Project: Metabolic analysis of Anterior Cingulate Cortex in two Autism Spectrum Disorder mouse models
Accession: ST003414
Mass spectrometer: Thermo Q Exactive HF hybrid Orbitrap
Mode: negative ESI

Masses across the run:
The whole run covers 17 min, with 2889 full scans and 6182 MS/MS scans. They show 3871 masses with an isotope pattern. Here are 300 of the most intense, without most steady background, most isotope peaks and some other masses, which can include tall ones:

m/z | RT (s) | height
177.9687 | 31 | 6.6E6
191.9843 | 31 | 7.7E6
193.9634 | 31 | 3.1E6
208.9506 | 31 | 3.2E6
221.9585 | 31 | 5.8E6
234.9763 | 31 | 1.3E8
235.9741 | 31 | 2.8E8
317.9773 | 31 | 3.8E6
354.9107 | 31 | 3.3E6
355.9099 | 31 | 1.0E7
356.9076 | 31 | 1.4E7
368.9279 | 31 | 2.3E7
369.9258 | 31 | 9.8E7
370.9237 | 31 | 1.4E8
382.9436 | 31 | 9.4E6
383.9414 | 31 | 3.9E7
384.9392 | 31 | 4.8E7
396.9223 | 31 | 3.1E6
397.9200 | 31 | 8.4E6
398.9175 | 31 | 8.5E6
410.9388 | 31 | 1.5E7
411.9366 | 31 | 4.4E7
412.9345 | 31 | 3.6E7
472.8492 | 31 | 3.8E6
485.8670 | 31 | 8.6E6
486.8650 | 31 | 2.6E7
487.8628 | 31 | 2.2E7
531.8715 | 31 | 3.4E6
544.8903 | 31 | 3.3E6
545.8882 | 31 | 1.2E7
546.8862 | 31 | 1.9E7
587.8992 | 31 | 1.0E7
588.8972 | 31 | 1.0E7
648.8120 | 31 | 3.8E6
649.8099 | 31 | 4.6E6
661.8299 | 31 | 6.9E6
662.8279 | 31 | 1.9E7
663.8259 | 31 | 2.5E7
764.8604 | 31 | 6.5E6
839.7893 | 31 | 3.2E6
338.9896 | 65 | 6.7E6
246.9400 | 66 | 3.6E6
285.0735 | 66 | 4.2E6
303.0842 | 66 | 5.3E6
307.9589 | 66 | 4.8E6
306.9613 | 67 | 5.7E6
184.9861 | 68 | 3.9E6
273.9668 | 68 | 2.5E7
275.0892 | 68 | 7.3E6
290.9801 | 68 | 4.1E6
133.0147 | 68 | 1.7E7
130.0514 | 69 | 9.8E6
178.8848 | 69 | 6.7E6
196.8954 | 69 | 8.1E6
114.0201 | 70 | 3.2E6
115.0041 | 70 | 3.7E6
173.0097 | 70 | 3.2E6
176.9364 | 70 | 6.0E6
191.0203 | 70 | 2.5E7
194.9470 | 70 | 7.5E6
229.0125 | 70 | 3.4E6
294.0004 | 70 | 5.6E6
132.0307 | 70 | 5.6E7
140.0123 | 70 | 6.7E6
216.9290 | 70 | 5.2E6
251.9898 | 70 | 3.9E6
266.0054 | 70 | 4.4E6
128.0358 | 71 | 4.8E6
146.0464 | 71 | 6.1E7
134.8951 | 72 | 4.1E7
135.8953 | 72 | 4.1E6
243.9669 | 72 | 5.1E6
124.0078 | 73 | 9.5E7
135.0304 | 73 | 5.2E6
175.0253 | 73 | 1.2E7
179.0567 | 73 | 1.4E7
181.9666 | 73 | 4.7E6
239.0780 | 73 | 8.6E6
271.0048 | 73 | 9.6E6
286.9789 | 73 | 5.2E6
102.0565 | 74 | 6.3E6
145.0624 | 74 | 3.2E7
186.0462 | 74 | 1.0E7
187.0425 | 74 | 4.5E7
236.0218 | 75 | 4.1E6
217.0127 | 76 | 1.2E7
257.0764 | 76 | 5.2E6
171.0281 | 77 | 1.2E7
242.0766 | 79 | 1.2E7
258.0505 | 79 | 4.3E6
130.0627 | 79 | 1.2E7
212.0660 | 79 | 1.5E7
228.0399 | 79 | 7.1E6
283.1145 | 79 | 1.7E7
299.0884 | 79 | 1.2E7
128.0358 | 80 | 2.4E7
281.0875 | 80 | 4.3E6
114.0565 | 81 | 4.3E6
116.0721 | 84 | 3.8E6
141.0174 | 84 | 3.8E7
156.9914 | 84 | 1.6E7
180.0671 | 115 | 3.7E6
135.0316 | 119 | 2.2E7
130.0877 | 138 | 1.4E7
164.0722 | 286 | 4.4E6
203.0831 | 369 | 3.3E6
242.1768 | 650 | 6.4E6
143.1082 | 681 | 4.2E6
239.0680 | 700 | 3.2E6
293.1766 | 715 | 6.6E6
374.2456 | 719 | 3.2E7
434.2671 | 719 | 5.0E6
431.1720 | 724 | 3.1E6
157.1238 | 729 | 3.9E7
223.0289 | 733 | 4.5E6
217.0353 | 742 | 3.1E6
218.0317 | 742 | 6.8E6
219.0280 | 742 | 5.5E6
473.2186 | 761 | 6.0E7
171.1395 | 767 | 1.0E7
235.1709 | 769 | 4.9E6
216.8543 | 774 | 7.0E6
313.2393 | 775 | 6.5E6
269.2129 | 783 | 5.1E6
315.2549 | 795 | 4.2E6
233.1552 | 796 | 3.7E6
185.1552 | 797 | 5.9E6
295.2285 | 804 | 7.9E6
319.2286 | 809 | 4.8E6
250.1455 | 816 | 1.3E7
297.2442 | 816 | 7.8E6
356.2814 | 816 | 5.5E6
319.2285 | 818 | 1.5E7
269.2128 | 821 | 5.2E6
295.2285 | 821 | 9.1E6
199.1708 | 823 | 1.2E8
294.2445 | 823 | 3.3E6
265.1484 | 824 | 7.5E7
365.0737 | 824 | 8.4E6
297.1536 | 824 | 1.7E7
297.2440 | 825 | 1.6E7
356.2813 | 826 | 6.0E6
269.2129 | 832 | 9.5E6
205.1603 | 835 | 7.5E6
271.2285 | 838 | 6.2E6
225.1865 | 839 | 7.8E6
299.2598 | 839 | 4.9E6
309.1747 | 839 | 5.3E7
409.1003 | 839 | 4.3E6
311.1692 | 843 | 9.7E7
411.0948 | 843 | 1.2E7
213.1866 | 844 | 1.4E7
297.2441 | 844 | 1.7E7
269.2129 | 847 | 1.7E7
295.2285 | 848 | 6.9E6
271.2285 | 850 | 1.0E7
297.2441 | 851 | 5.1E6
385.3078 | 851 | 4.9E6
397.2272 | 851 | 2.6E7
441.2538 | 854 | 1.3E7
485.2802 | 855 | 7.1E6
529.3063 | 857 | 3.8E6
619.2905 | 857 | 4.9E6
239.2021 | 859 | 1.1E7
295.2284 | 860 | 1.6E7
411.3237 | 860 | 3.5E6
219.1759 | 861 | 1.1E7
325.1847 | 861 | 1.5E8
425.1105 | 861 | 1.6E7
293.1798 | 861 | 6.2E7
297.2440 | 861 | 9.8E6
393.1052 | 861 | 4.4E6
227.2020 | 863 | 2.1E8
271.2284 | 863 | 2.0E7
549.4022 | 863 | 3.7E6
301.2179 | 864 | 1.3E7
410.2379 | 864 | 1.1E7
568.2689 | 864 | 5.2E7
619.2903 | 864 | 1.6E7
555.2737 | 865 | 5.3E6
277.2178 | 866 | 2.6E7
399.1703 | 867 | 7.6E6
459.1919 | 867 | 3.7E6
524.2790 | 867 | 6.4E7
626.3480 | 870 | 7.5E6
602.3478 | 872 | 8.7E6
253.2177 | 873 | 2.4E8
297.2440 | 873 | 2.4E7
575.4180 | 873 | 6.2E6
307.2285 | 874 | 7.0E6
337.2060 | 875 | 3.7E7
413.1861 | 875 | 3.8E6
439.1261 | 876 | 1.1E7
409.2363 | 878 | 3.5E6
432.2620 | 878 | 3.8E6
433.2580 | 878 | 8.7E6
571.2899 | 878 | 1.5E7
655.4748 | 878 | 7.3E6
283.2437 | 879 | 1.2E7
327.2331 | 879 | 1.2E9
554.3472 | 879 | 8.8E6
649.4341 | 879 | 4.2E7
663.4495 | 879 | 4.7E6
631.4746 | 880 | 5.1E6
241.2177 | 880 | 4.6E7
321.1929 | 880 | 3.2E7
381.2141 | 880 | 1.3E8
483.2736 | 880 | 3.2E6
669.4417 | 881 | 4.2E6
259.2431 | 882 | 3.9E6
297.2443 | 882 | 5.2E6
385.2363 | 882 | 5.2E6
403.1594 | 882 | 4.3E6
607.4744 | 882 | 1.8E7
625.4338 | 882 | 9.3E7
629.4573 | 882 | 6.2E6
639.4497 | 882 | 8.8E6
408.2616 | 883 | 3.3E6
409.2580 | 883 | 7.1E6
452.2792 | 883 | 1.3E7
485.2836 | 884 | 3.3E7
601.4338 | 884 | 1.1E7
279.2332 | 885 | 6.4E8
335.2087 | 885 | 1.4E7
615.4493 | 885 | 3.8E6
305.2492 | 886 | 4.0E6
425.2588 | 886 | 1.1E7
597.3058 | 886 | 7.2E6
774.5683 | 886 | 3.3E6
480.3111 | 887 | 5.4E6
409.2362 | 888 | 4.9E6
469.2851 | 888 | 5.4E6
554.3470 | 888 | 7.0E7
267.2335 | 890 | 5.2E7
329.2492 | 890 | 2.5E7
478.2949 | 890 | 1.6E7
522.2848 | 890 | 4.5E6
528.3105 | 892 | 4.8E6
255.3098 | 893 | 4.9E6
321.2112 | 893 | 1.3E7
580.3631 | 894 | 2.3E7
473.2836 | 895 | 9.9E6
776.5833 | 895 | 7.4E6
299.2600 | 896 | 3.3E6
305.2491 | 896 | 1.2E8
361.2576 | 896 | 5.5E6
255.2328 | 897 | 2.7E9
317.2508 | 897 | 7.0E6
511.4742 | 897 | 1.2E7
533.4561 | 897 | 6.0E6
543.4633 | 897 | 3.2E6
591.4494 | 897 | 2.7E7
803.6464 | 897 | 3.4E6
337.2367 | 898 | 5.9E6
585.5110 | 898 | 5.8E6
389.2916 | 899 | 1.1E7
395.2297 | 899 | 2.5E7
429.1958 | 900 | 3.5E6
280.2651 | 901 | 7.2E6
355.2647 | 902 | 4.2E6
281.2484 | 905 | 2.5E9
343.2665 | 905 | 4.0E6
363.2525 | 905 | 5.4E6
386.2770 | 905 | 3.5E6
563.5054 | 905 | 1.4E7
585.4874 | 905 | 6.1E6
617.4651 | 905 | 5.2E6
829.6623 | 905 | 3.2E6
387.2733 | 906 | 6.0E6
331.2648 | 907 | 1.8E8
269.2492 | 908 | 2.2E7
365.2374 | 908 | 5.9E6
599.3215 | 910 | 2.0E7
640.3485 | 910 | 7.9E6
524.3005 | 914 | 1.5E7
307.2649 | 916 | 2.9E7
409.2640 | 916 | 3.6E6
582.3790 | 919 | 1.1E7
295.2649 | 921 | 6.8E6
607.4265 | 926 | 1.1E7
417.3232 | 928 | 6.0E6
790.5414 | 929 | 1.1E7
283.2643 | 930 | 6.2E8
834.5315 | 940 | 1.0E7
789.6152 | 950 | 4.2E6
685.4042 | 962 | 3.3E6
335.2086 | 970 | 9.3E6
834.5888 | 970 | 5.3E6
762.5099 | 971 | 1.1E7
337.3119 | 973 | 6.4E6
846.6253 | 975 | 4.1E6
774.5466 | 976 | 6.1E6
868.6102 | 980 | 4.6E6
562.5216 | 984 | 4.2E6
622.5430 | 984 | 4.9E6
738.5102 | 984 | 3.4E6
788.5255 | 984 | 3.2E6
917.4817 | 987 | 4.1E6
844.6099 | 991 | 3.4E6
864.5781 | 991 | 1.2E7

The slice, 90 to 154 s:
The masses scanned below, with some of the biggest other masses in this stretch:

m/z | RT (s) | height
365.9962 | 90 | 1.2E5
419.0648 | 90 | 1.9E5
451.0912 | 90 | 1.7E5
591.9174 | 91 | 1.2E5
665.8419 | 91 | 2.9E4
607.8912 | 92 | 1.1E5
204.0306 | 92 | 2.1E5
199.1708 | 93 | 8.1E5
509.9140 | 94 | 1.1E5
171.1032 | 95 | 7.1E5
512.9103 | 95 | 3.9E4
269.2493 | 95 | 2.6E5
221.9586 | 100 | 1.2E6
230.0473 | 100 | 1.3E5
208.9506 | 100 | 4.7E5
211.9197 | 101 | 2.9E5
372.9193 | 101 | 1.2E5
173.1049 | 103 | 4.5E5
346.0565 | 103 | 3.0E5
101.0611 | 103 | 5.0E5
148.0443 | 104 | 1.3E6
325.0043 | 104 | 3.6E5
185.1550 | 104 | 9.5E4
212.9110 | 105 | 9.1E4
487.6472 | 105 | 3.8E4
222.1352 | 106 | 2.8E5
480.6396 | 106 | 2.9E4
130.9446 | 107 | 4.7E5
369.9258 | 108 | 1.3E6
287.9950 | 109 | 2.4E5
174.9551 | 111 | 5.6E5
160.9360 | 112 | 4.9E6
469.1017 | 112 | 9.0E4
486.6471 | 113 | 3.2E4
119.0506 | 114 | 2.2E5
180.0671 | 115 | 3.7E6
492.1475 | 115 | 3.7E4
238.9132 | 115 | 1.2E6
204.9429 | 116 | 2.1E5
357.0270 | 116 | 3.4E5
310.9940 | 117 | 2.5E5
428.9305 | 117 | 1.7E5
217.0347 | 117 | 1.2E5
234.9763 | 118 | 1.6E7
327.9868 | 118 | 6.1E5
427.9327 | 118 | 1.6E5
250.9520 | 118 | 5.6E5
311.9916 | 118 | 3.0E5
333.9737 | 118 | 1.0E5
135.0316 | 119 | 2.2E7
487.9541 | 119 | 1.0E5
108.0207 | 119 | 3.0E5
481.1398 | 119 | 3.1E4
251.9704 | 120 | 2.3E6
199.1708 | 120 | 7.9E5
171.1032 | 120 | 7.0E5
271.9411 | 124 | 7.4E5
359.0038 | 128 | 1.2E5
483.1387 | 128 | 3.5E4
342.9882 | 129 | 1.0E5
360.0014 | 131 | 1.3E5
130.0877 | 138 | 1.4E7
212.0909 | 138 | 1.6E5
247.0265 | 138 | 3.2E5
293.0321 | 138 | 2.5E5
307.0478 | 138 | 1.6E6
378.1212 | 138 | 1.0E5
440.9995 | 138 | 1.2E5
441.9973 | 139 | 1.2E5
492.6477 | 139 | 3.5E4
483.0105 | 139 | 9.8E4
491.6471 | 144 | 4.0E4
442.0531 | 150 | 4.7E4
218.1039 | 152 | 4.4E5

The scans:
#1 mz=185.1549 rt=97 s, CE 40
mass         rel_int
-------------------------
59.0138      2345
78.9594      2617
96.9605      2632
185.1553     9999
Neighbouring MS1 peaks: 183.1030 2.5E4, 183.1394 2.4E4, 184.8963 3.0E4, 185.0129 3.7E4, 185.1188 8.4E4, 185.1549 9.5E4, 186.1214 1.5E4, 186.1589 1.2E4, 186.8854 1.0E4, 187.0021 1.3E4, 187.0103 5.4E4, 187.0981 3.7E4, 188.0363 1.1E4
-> Tentative composition C11H21O2-. The spectrum may be mixed.

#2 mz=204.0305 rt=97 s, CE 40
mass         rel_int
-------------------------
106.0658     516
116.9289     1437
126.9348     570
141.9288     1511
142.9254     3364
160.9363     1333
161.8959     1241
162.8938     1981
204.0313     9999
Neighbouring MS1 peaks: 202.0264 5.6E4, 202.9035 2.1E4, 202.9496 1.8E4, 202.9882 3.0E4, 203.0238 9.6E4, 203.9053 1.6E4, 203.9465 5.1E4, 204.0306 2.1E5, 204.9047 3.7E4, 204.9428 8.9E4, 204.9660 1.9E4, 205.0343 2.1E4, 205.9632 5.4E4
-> Likely inorganic or metal-containing ion.

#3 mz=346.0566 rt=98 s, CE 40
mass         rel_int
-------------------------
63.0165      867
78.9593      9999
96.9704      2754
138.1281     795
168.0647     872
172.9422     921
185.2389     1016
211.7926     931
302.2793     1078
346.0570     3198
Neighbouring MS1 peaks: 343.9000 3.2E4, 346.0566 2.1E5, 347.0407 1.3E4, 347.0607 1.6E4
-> [M-H]- of C10H14N5O7P, probably adenosine 5'-monophosphate, Nc1ncnc2c1ncn2C1OC(COP(=O)(O)O)C(O)C1O. A better scan would help confirm this.
Structure candidates for C10H14N5O7P [M-H]-, most likely first: adenosine 5'-monophosphate, Nc1ncnc2c1ncn2C1OC(COP(=O)(O)O)C(O)C1O: 0.80; other: 0.20
Annotated peaks: m/z 78.9593 O3P- metaphosphate; m/z 96.9704 H2O4P- dihydrogen phosphate; m/z 346.0570 C10H13N5O7P- (precursor)

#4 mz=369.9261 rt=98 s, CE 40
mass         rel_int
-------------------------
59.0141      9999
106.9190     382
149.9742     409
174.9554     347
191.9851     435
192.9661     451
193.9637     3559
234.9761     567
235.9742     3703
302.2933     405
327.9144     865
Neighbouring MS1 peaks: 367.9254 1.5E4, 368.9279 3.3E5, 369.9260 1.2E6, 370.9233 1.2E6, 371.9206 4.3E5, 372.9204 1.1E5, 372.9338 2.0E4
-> Likely inorganic or metal-containing ion.

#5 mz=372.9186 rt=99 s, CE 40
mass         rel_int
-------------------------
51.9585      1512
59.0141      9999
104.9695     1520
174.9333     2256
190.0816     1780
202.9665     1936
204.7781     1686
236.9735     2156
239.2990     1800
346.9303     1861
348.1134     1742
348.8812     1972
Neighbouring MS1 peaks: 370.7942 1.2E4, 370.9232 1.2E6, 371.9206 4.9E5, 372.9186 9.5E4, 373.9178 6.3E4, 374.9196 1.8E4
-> Likely inorganic or metal-containing ion.

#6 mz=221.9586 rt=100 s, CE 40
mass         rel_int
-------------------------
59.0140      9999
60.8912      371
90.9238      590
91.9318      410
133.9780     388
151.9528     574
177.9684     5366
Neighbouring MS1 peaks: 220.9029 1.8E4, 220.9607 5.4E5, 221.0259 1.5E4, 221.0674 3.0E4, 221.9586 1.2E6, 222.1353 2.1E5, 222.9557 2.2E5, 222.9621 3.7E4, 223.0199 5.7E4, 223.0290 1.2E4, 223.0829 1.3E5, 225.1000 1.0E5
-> Losses from the precursor: CO2 to 177.9684.

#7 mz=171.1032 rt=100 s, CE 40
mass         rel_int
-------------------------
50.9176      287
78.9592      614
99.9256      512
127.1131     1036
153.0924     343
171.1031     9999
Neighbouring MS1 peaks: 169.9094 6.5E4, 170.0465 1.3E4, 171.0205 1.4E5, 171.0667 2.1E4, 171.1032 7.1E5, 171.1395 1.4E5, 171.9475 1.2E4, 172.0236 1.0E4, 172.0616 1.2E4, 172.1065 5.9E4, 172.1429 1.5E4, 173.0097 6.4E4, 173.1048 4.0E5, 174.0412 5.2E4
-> The ion is C9H15O3-.

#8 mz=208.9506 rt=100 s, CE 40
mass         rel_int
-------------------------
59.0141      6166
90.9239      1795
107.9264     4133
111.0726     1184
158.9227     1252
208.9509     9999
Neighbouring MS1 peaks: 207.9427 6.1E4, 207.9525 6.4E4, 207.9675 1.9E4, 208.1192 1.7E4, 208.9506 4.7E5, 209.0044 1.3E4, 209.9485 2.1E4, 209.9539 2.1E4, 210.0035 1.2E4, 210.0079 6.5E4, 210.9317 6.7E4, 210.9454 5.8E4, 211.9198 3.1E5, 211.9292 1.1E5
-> Likely inorganic or metal-containing ion. A better scan would help confirm this.

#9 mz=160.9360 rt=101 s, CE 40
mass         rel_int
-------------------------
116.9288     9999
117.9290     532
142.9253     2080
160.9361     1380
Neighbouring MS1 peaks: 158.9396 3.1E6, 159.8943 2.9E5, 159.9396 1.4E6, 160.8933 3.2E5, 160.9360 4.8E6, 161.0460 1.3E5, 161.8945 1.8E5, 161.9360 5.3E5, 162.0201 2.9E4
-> Likely inorganic or metal-containing ion.

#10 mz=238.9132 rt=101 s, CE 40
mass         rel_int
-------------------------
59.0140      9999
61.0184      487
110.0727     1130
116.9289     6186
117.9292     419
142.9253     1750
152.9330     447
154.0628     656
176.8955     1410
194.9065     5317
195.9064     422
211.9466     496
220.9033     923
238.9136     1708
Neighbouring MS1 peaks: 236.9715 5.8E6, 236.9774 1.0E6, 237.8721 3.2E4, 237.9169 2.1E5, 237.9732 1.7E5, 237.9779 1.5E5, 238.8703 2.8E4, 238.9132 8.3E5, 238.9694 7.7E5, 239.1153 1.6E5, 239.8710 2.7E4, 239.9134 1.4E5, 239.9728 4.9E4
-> Likely inorganic or metal-containing ion. The spectrum may be mixed.

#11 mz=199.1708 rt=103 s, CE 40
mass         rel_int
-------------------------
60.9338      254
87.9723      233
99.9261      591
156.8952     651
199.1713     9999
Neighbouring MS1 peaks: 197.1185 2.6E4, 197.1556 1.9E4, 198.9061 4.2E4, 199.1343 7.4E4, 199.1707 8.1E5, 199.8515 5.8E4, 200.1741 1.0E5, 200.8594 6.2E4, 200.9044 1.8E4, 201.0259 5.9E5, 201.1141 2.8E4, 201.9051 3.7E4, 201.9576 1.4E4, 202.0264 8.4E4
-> The ion is C12H23O2-.

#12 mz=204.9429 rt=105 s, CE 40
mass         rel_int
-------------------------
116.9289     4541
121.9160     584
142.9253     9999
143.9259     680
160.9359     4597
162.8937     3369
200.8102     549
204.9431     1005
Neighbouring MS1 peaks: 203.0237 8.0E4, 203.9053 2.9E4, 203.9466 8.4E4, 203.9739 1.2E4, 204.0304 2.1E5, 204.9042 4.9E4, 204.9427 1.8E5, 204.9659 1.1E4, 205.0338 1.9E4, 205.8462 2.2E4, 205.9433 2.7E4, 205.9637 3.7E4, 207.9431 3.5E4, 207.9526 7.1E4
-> Likely inorganic or metal-containing ion.

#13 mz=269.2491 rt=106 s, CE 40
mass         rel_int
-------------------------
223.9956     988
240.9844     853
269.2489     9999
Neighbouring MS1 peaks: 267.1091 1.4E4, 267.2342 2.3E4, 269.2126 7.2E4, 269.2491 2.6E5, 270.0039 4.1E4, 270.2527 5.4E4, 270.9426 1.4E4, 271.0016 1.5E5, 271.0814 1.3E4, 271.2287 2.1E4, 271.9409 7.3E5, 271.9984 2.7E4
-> Tentative composition C17H33O2-. A better scan would help confirm this.

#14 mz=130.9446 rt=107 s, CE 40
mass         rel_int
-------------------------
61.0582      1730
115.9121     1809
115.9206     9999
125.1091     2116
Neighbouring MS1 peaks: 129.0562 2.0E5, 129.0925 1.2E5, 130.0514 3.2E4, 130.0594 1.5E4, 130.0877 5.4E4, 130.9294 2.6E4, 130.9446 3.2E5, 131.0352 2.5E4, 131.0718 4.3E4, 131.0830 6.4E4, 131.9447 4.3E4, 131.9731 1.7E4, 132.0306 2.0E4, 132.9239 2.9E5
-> Likely inorganic or metal-containing ion.

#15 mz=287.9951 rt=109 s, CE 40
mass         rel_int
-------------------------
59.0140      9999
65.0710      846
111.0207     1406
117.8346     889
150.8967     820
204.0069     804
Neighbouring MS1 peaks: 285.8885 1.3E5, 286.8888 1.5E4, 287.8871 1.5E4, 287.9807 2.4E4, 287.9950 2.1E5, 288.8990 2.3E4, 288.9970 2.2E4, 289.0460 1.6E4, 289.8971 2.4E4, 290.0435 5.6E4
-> Ranked ion formulas (unconfirmed): C8H8N3O5P2-, score 0.55. If right, neutral C8H9N3O5P2, [M-H]-. If C8H8N3O5P2-: assigned product ions: 111.0207 C4H3N2O2-, 59.0140 C2H3O2-.

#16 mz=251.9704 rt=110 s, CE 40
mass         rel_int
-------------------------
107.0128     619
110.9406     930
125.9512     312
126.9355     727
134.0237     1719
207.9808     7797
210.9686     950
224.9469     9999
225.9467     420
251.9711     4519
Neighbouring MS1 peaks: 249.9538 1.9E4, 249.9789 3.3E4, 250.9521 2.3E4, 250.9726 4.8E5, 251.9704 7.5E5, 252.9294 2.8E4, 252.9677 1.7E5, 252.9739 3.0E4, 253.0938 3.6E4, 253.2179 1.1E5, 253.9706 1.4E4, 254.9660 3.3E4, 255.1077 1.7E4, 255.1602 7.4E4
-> Likely inorganic or metal-containing ion.

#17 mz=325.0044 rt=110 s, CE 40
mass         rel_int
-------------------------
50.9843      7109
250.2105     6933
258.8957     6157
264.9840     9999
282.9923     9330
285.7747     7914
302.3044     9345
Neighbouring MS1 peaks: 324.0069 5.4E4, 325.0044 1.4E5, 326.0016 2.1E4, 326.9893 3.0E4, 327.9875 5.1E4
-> Likely inorganic or metal-containing ion. A better scan would help confirm this.

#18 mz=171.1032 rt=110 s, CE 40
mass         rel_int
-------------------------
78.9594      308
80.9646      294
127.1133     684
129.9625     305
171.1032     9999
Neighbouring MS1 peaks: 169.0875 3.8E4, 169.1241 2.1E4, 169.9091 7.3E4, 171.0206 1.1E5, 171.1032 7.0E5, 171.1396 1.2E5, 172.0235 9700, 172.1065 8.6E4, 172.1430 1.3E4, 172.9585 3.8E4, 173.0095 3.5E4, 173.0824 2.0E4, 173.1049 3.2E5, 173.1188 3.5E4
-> The ion is C9H15O3-.

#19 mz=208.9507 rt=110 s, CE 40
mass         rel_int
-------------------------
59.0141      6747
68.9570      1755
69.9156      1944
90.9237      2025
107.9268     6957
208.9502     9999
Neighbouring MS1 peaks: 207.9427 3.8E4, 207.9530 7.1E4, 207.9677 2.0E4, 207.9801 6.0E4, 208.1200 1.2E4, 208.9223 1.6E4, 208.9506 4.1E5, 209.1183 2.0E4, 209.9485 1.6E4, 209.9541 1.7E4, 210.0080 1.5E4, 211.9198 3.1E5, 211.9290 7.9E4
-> Likely inorganic or metal-containing ion.

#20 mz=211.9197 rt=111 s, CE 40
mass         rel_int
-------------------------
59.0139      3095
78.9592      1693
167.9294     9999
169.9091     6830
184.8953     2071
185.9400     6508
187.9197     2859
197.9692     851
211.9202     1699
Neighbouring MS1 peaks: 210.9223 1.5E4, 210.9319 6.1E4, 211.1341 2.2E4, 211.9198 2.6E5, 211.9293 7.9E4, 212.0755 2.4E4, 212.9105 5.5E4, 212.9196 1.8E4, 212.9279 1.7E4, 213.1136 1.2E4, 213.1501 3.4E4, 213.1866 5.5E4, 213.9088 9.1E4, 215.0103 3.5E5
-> Likely inorganic or metal-containing ion.

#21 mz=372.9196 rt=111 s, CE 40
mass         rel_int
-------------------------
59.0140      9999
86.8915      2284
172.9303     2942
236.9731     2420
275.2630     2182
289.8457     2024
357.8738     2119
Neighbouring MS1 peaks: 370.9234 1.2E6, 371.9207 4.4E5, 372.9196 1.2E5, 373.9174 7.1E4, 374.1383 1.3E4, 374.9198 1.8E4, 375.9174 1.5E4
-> Likely inorganic or metal-containing ion.

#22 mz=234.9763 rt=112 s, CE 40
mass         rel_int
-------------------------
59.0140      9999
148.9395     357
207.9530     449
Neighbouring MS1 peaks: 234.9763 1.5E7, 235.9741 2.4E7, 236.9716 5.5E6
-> Ranked ion formulas (unconfirmed): C6H4ClN2O6-, score 0.10.

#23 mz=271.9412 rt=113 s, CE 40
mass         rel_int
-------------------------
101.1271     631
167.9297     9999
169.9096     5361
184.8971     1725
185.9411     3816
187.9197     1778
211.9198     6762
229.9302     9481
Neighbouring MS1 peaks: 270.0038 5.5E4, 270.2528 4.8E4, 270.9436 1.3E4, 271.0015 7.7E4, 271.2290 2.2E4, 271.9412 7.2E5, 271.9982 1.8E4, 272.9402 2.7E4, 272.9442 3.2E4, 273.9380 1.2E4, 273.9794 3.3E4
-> Likely inorganic or metal-containing ion.

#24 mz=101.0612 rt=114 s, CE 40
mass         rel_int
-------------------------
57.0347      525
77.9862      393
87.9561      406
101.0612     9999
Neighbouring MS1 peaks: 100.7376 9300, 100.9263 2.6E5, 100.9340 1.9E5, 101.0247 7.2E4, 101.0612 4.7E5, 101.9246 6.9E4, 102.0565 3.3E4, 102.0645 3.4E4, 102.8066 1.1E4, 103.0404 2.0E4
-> C5H9O2-; most likely C5H10O2 as [M-H]-. No structure assigned. The spectrum may be mixed.

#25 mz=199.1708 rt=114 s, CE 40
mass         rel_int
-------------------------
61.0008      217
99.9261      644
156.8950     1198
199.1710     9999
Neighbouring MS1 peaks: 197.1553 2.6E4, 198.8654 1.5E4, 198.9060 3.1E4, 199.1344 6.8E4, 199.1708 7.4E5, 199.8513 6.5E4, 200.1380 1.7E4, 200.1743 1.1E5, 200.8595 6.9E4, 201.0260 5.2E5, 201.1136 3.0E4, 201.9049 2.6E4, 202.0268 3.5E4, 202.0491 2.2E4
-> Tentative composition C12H23O2-.

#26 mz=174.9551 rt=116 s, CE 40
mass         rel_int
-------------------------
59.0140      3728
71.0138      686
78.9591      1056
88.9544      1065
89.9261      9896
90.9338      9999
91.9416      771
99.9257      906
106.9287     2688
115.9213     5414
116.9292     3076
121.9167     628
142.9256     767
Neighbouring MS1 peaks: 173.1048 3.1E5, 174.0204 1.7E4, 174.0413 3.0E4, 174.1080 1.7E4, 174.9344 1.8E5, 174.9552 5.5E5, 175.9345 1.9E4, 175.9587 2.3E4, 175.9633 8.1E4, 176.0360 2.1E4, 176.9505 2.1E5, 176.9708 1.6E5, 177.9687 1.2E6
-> Likely inorganic or metal-containing ion.

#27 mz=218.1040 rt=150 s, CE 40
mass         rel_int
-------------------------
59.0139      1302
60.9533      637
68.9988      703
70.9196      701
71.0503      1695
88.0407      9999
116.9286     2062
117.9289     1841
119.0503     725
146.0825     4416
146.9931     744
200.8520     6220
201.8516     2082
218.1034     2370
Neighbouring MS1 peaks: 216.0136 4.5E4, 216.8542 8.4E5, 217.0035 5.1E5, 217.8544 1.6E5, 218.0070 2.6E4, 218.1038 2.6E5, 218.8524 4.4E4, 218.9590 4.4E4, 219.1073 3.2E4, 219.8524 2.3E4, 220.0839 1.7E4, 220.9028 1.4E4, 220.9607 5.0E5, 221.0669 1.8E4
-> [M-H]- of C9H17NO5, probably pantothenic acid, CC(C)(CO)C(O)C(=O)NCCC(=O)O.
Structure candidates for C9H17NO5 [M-H]-, most likely first: pantothenic acid, CC(C)(CO)C(O)C(=O)NCCC(=O)O: 0.79; CC(C)(CO)C(O)C(=O)OCCC(N)=O: 0.05; other: 0.16
Annotated peaks: m/z 59.0139 C2H3O2- acetate or sugar cross-ring ion; m/z 68.9988 C3HO2-; m/z 71.0503 C4H7O-; m/z 88.0407 C3H6NO2-; m/z 119.0503 C8H7O-; m/z 146.0825 C6H12NO3- (C3H4O2 lost); m/z 218.1034 C9H16NO5- (precursor)

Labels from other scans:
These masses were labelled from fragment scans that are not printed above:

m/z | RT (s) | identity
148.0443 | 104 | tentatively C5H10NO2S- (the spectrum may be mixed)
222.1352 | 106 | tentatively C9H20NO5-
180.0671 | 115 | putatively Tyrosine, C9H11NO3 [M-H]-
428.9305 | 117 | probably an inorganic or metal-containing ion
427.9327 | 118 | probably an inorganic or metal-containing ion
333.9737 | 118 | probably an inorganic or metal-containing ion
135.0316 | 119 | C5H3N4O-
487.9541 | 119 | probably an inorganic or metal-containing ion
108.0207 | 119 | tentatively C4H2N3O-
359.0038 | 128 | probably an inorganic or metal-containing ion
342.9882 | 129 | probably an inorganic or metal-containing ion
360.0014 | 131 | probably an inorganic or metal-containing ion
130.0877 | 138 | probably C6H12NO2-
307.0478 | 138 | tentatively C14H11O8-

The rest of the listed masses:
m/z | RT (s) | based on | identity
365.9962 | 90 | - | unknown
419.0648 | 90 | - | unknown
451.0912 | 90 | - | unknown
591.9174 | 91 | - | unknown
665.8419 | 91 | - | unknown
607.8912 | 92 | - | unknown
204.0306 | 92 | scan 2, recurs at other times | probably an inorganic or metal-containing ion (perhaps background, or a peak's tail)
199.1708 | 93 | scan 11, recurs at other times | probably C12H23O2- (perhaps background, or a peak's tail)
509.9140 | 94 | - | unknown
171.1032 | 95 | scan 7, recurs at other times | probably C9H15O3- (perhaps background, or a peak's tail)
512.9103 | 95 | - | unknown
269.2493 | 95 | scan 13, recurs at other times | tentatively C17H33O2- (perhaps background, or a peak's tail)
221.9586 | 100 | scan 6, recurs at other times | unknown (perhaps background, or a peak's tail)
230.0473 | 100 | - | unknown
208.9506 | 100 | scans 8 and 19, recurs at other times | probably an inorganic or metal-containing ion (perhaps background, or a peak's tail)
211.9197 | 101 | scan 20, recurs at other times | probably an inorganic or metal-containing ion (perhaps background, or a peak's tail)
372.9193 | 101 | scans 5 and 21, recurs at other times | probably an inorganic or metal-containing ion (perhaps background, or a peak's tail)
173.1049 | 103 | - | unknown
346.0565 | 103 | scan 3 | likely adenosine 5'-monophosphate, C10H14N5O7P [M-H]-
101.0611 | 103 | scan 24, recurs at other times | probably C5H10O2 [M-H]- (the spectrum may be mixed) (perhaps background, or a peak's tail)
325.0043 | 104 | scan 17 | probably an inorganic or metal-containing ion
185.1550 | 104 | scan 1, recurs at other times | tentatively C11H21O2- (the spectrum may be mixed) (perhaps background, or a peak's tail)
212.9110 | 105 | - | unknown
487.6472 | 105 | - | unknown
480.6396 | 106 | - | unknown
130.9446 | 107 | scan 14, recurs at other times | probably an inorganic or metal-containing ion (perhaps background, or a peak's tail)
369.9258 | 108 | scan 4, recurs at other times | probably an inorganic or metal-containing ion (perhaps background, or a peak's tail)
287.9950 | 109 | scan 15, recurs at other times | unknown (perhaps background, or a peak's tail)
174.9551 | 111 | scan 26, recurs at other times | probably an inorganic or metal-containing ion (perhaps background, or a peak's tail)
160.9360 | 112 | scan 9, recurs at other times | probably an inorganic or metal-containing ion (perhaps background, or a peak's tail)
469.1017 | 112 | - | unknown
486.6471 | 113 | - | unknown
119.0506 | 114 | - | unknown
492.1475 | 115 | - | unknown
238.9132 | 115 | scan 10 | probably an inorganic or metal-containing ion
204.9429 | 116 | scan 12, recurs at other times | probably an inorganic or metal-containing ion (perhaps background, or a peak's tail)
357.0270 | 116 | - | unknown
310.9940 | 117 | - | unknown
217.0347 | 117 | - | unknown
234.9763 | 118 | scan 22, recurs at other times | unknown (perhaps background, or a peak's tail)
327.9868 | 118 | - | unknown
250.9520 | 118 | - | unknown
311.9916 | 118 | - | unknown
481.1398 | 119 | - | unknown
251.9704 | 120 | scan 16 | probably an inorganic or metal-containing ion
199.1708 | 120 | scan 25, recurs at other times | tentatively C12H23O2- (perhaps background, or a peak's tail)
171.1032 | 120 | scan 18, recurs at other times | probably C9H15O3- (perhaps background, or a peak's tail)
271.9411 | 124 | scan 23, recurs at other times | probably an inorganic or metal-containing ion (perhaps background, or a peak's tail)
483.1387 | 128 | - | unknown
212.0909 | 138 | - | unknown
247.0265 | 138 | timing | probably [M-H]- of the molecule that gives 307.0478 (tentatively C12H8O6)
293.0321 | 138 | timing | probably [M+HCOO]- of the molecule that gives 307.0478 (tentatively C12H8O6)
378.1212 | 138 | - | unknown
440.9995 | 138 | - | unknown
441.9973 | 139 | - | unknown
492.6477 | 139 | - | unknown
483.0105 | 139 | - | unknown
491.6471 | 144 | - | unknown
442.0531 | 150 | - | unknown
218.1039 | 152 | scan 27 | likely pantothenic acid, C9H17NO5 [M-H]-

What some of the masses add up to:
- At 138 s, 3 masses probably come from one molecule, C12H8O6: 307.0478 [M+CH3COO]-, 247.0265 [M-H]- and 293.0321 [M+HCOO]-.